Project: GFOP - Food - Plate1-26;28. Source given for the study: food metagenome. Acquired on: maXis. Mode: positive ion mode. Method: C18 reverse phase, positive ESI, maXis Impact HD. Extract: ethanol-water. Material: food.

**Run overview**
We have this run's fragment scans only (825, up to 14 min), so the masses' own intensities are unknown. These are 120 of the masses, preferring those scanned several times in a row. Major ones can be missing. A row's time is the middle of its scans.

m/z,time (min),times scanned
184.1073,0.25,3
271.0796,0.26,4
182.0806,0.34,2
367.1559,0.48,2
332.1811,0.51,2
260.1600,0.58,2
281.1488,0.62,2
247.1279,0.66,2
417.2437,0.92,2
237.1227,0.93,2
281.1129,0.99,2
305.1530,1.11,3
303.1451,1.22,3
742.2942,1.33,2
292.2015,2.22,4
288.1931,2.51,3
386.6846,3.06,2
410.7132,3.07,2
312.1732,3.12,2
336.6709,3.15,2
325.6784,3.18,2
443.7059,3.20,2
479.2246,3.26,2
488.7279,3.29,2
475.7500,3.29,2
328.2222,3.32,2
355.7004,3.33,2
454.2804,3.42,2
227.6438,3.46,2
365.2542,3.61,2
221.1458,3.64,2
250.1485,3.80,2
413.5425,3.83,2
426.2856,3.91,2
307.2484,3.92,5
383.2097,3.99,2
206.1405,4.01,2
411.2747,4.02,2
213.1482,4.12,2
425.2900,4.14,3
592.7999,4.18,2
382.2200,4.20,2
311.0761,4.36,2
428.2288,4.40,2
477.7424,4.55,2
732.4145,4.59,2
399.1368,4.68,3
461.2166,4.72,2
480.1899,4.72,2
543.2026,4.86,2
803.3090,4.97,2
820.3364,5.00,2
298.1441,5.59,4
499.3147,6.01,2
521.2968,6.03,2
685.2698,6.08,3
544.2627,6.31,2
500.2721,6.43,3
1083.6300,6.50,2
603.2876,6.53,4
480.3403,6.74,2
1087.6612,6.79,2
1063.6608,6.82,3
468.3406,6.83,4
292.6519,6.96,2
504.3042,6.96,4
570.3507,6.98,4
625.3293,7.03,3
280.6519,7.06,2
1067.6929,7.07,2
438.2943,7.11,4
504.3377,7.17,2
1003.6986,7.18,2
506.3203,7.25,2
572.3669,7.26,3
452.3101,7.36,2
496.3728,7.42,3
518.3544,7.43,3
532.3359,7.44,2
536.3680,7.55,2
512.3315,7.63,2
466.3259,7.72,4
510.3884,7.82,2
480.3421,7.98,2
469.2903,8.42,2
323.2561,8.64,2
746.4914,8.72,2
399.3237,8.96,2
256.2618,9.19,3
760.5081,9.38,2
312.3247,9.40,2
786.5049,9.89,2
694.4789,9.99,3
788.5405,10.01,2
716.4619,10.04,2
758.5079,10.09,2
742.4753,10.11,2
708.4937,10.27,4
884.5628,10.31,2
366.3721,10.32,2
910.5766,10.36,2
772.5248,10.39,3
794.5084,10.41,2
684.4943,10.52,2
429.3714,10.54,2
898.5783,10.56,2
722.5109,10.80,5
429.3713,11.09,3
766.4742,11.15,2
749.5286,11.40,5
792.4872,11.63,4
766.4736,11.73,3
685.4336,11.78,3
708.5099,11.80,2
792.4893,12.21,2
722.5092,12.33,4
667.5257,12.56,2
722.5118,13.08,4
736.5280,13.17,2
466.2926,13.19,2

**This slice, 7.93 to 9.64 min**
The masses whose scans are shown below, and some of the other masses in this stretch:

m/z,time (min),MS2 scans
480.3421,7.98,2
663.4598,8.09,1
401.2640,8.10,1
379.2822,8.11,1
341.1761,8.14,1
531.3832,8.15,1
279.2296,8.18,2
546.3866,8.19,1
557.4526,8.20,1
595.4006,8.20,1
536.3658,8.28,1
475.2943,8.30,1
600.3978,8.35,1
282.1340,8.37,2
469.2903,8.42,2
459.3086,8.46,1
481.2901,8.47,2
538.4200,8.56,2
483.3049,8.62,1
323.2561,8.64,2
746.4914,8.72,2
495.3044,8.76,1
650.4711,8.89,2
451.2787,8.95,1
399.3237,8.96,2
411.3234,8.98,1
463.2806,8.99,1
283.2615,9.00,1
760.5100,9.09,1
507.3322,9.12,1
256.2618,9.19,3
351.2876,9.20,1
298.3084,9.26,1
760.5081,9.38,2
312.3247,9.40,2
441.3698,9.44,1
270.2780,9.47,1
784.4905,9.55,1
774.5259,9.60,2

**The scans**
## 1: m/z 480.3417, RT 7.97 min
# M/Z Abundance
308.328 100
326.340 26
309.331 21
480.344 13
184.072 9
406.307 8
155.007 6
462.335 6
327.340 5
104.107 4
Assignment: Assigned ions: 326.340 C21H44NO+, 308.328 C21H42N+. Ion C24H51NO6P+, likely [M+H]+ of C24H50NO6P; structure open.
Possible structures (probability):
- CCCCCCCCCCCCCCC=CC(C[N+](C)(C)C)OP(=O)(O)OCC(O)CO as [M+H]+ 0.05
- CCCCCCCCC=CCCCCCCCCCNCCOP(=O)(O)OCC(O)CO as [M+H]+ (in silico) 0.05
- something else 0.90

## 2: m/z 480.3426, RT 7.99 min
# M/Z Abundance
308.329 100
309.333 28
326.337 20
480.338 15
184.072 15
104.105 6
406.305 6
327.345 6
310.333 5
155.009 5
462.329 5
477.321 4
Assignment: Assigned ions: 326.337 C21H44NO+, 308.329 C21H42N+, 184.072 C5H15NO4P+, 104.105 C5H14NO+. Ion C24H51NO6P+, likely [M+H]+ of C24H50NO6P; structure open. Likely class: Glycerophospholipids.
Possible structures (probability):
- CCCCCCCCCCCCCCC=CC(C[N+](C)(C)C)OP(=O)(O)OCC(O)CO as [M+H]+ 0.05
- CCCCCCCCC=CCCCCCCCCCNCCOP(=O)(O)OCC(O)CO as [M+H]+ (in silico) 0.05
- something else 0.90

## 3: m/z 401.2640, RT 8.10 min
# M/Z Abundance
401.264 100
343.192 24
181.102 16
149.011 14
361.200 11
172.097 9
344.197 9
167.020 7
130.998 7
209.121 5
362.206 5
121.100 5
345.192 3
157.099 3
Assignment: Tentative composition C23H38NaO4+. Another ion of the same compound would help confirm this.

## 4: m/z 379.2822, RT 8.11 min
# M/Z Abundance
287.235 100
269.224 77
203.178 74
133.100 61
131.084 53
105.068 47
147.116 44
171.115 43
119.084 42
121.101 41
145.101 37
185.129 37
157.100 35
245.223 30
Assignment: Peaks explained: 287.235 C20H31O+, 269.224 C20H29+, 203.178 C15H23+, 133.100 C10H13+. Ion C23H39O4+, likely [M+H]+ of C23H38O4; structure open. Likely class: Glycerolipids.

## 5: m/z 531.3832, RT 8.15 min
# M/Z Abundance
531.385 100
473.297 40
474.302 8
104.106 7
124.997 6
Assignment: Composition C27H56NaO8+; not identified further. Another ion of the same compound would help confirm this.

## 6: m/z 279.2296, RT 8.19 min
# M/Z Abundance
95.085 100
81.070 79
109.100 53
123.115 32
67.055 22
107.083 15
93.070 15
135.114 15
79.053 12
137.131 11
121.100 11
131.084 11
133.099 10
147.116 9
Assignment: Fragment formulas: 123.115 C9H15+, 109.100 C8H13+, 107.083 C8H11+, 95.085 C7H11+, 81.070 C6H9+, 67.055 C5H7+. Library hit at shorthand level: FA 18:3 | C18H30O2 | [M+H]+.

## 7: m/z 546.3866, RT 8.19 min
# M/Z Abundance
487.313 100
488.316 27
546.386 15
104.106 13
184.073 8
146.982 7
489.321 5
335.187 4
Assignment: Assigned product ions: 487.313 C24H49NaO6P+, 146.982 C4H4O4P+, 104.106 C5H14NO+. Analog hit: LPC O-18:0 | [M+Na]+ | delta +14.0157 | +CH2. So [M+Na]+ of C27H58NO6P. The formula is firmer than the structure.

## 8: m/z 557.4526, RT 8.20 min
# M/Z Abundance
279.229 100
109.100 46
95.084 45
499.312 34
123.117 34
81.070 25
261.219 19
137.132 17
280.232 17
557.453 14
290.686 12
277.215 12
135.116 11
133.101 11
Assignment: Comes out with scan 6, and together they fit one molecule, C18H30O2, as [M+H]+ there and [2M+H]+ here. The ion is then C36H61O4+.

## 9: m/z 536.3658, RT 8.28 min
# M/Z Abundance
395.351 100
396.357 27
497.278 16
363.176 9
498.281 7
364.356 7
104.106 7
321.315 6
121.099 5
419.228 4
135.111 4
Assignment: Assigned product ions: 395.351 C25H47O3+, 364.356 C24H46NO+. [M+H]+ of LPE 22:1, C27H54NO7P (rule-based lipid annotation).

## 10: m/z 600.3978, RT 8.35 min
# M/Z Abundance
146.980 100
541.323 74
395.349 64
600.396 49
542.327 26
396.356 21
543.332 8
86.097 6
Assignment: Fragment formulas: 541.323 C27H51NaO7P+, 146.980 C2H5NaO4P+, 86.097 C5H12N+. Ion C30H60NNaO7P+, likely [M+Na]+ of C30H60NO7P; structure open. Likely class: Glycerophospholipids.

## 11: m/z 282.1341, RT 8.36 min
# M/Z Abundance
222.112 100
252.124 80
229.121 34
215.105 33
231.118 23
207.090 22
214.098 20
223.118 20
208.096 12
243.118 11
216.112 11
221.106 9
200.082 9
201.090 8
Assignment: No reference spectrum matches. Formula: undetermined. Neutral losses: CH2O to 252.124, C2H4O2 to 222.112.

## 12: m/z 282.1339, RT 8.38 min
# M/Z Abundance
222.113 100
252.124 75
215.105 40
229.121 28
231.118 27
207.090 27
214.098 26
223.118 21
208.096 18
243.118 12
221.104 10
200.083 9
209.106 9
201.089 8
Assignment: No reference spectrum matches. Formula: undetermined. Neutral losses: CH2O to 252.124, C2H4O2 to 222.113.

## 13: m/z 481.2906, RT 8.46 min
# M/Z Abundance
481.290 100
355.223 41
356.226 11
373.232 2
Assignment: Ion C28H42NaO5+, likely [M+Na]+ of C28H42O5; structure open.

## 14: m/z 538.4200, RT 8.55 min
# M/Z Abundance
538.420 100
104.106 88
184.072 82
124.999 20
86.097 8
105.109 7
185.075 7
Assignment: Fragment formulas: 184.072 C5H15NO4P+, 124.999 C2H6O4P+, 104.106 C5H14NO+. Tentatively the lipid LPC O-20:0 (C28H60NO6P, [M+H]+).

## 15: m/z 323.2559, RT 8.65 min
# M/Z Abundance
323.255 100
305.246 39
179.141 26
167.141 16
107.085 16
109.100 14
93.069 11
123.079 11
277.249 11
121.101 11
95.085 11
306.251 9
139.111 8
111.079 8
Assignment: Fragment formulas: 305.246 C20H33O2+, 179.141 C12H19O+. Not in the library, but it fragments like 8-[3-oxo-2-[(E)-pent-2-enyl]cyclopenten-1-yl]octanoic acid (CCC=CCC1=C(CCCCCCCC(=O)O)CCC1=O) offset by +30.0470 = +C2H6. Ion C20H35O3+, neutral C20H34O3. The scaffold is a hypothesis.

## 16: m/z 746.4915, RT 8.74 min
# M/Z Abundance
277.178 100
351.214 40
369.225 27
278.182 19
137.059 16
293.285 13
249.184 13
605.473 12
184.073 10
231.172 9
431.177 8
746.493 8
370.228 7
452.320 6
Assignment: Composition C39H73NO10P+; not identified further. Likely class: Glycerophospholipids. A better scan would help confirm this.

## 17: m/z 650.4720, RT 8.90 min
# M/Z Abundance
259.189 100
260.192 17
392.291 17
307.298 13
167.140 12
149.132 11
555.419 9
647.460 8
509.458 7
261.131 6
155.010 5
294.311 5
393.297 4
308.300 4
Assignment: Fragment formulas: 392.291 C20H43NO4P+, 259.189 C14H27O4+. Tentatively the lipid PE O-29:1;O (C34H68NO8P, [M+H]+).

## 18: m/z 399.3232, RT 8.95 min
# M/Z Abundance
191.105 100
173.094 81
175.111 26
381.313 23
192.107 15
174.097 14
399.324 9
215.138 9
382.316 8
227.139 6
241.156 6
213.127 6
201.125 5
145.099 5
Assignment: Fragments: 191.105 C12H15O2+, 173.094 C12H13O+. Ion C27H43O2+, likely [M+H]+ of C27H42O2; structure open. Likely class: Steroids and steroid derivatives.
Possible structures for C27H42O2 [M+H]+ (probability):
- CC(C)CCCC(C)C1CCC2C3=C(CCC21C)C1(C)CCC(O)CC1=CC3=O 0.44
- CC1=C(C=CC2=CCCC3(C)C2CCC3C(C)CCCC(C)C)CC(O)CC1=O 0.06
- something else 0.50

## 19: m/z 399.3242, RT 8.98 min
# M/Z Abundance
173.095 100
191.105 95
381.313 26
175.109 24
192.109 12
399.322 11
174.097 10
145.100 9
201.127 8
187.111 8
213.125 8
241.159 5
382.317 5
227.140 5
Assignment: Assigned product ions: 381.313 C27H41O+, 191.105 C12H15O2+, 175.109 C12H15O+, 173.095 C12H13O+. Ion C27H43O2+, likely [M+H]+ of C27H42O2; structure open.
Possible structures for C27H42O2 [M+H]+ (probability):
- CC(C)CCCC(C)C1CCC2C3=C(CCC21C)C1(C)CCC(O)CC1=CC3=O 0.44
- CC1=C(C=CC2=CCCC3(C)C2CCC3C(C)CCCC(C)C)CC(O)CC1=O 0.06
- something else 0.50

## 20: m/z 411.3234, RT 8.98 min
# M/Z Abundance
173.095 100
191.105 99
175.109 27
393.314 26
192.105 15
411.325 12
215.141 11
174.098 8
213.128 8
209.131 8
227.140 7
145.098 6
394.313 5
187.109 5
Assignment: Composition C28H43O2+; not identified further. Likely class: Steroids and steroid derivatives.

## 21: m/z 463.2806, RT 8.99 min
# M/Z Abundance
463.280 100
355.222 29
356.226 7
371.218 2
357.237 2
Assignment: Ion C28H40NaO4+, likely [M+Na]+ of C28H40O4; structure open. A better scan would help confirm this.
Possible structures for C28H40O4 [M+Na]+ (probability):
- Jiangxienone, CC(C)C(C)C=CC(C)C1CCC2C(=CC(=O)OC3(C)CCC=CC3=O)C(=O)CCC21C 0.30
- something else 0.70

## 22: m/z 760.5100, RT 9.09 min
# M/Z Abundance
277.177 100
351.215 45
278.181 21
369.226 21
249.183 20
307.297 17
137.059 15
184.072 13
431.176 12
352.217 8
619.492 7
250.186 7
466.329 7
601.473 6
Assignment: Fragment formulas: 369.226 C20H33O6+, 351.215 C20H31O5+, 277.177 C17H25O3+. Tentative composition C40H75NO10P+.

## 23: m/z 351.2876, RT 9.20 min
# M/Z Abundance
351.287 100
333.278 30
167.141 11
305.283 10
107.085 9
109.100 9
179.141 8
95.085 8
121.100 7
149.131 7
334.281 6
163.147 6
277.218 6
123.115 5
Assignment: Peaks explained: 333.278 C22H37O2+, 167.141 C11H19O+. Ion C22H39O3+, likely [M+H]+ of C22H38O3; structure open.
Possible structures for C22H38O3 [M+H]+ (probability):
- 3,4-Dimethyl-5-pentyl-2-furanundecanoic acid, CCCCCc1oc(CCCCCCCCCCC(=O)O)c(C)c1C 0.50
- something else 0.50

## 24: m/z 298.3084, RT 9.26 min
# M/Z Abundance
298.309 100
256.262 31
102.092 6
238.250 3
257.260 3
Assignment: Fragment formulas: 256.262 C16H34NO+, 238.250 C16H32N+. Ion C19H40NO+, likely [M+H]+ of C19H39NO; structure open.
Possible structures for C19H39NO [M+H]+ (probability):
- Hexadecanoic acid propylamide, CCCCCCCCCCCCCCCC(=O)NCCC 0.22
- Palmitoylisopropylamide, CCCCCCCCCCCCCCCC(=O)NC(C)C 0.04
- something else 0.74

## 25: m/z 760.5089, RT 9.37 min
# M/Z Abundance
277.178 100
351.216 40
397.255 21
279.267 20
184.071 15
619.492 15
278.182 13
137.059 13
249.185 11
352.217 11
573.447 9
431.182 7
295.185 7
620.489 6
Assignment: Assigned product ions: 397.255 C22H37O6+, 351.216 C20H31O5+, 279.267 C19H35O+, 277.178 C17H25O3+. Tentative composition C40H75NO10P+.

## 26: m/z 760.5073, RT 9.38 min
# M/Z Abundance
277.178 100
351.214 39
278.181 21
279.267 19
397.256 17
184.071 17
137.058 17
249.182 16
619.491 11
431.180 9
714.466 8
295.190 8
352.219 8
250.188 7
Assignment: Fragments: 351.214 C20H31O5+, 279.267 C19H35O+, 277.178 C17H25O3+. Tentative composition C40H75NO10P+.

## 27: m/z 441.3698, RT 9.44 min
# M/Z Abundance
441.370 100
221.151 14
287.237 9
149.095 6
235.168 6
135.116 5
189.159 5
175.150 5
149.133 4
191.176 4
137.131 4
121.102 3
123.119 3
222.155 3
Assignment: Assigned ions: 287.237 C20H31O+, 235.168 C15H23O2+, 221.151 C14H21O2+, 149.095 C10H13O+. Ion C30H49O2+, likely [M+H]+ of C30H48O2; structure open.
Possible structures for C30H48O2 [M+H]+ (probability):
- 11-oxo-alpha-amyrin, CC1CCC2(C)CCC3(C)C(=CC(=O)C4C5(C)CCC(O)C(C)(C)C5CCC43C)C2C1C 0.31
- something else 0.69

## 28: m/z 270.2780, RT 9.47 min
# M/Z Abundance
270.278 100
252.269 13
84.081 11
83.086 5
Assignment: Fragments: 84.081 C5H10N+, 83.086 C6H11+. Ion C17H36NO+, likely [M+H]+ of C17H35NO; structure open.

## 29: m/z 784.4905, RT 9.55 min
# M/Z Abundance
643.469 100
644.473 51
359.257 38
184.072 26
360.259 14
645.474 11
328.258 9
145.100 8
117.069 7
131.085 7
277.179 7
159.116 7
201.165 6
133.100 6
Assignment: Assigned ions: 644.473 C39H67NO4P+, 359.257 C23H35O3+, 184.072 C5H15NO4P+, 145.100 C11H13+. Composition C45H71NO8P+; not identified further. Likely class: Glycerophospholipids.

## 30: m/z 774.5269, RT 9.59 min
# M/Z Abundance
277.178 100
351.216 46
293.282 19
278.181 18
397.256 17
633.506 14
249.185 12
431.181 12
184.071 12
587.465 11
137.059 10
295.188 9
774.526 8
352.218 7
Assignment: Tentative composition C41H77NO10P+. A better scan would help confirm this.

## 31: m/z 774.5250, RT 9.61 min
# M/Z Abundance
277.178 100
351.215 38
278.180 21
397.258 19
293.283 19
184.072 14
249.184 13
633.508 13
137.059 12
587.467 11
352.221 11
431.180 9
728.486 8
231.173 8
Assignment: Tentative composition C41H77NO10P+. A better scan would help confirm this.

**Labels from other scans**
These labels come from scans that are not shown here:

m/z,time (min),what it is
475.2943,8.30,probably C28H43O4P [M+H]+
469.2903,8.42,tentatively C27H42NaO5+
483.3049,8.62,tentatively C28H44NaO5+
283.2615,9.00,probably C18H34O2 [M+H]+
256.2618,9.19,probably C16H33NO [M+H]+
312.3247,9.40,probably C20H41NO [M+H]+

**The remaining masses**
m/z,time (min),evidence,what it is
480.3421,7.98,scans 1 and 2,probably C24H50NO6P [M+H]+
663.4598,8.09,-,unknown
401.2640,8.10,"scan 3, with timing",probably [M+Na]+ of the molecule that gives 379.2822 (C23H38O4)
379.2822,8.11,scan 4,probably C23H38O4 [M+H]+
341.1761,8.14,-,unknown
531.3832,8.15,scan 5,probably C27H56NaO8+
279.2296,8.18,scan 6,"putatively FA 18:3, C18H30O2 [M+H]+"
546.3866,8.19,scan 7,probably C27H58NO6P [M+Na]+
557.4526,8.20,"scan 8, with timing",probably [2M+H]+ of the molecule that gives 279.2296 (putatively FA 18:3)
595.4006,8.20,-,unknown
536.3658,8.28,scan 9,"LPE 22:1, C27H54NO7P [M+H]+"
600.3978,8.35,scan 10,probably C30H60NO7P [M+Na]+
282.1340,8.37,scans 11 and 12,unknown
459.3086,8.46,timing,probably [M+H]+ of the molecule that gives 481.2901 (C28H42O5)
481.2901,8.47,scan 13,probably C28H42O5 [M+Na]+
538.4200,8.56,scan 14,"tentatively LPC O-20:0, C28H60NO6P [M+H]+"
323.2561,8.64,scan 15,C20H35O3+
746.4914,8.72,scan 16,probably C39H73NO10P+
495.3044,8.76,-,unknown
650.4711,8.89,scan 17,"tentatively PE O-29:1;O, C34H68NO8P [M+H]+"
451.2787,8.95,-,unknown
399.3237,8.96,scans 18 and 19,probably C27H42O2 [M+H]+
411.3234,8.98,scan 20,C28H43O2+
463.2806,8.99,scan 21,probably C28H40O4 [M+Na]+
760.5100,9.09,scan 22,tentatively C40H75NO10P+
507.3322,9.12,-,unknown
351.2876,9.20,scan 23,probably C22H38O3 [M+H]+
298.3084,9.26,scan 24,probably C19H39NO [M+H]+
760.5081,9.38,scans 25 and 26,tentatively C40H75NO10P+
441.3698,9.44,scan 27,probably C30H48O2 [M+H]+
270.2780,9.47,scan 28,probably C17H35NO [M+H]+
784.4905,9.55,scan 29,C45H71NO8P+
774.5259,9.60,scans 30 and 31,tentatively C41H77NO10P+

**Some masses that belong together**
- At 8.11 min, 2 masses probably come from one molecule, C23H38O4: 379.2822 [M+H]+ and 401.2640 [M+Na]+.
- At 8.18 min, 2 masses probably come from one molecule, putatively FA 18:3 (C18H30O2): 279.2296 [M+H]+ and 557.4526 [2M+H]+.
- At 8.47 min, 2 masses probably come from one molecule, C28H42O5: 481.2901 [M+Na]+ and 459.3086 [M+H]+.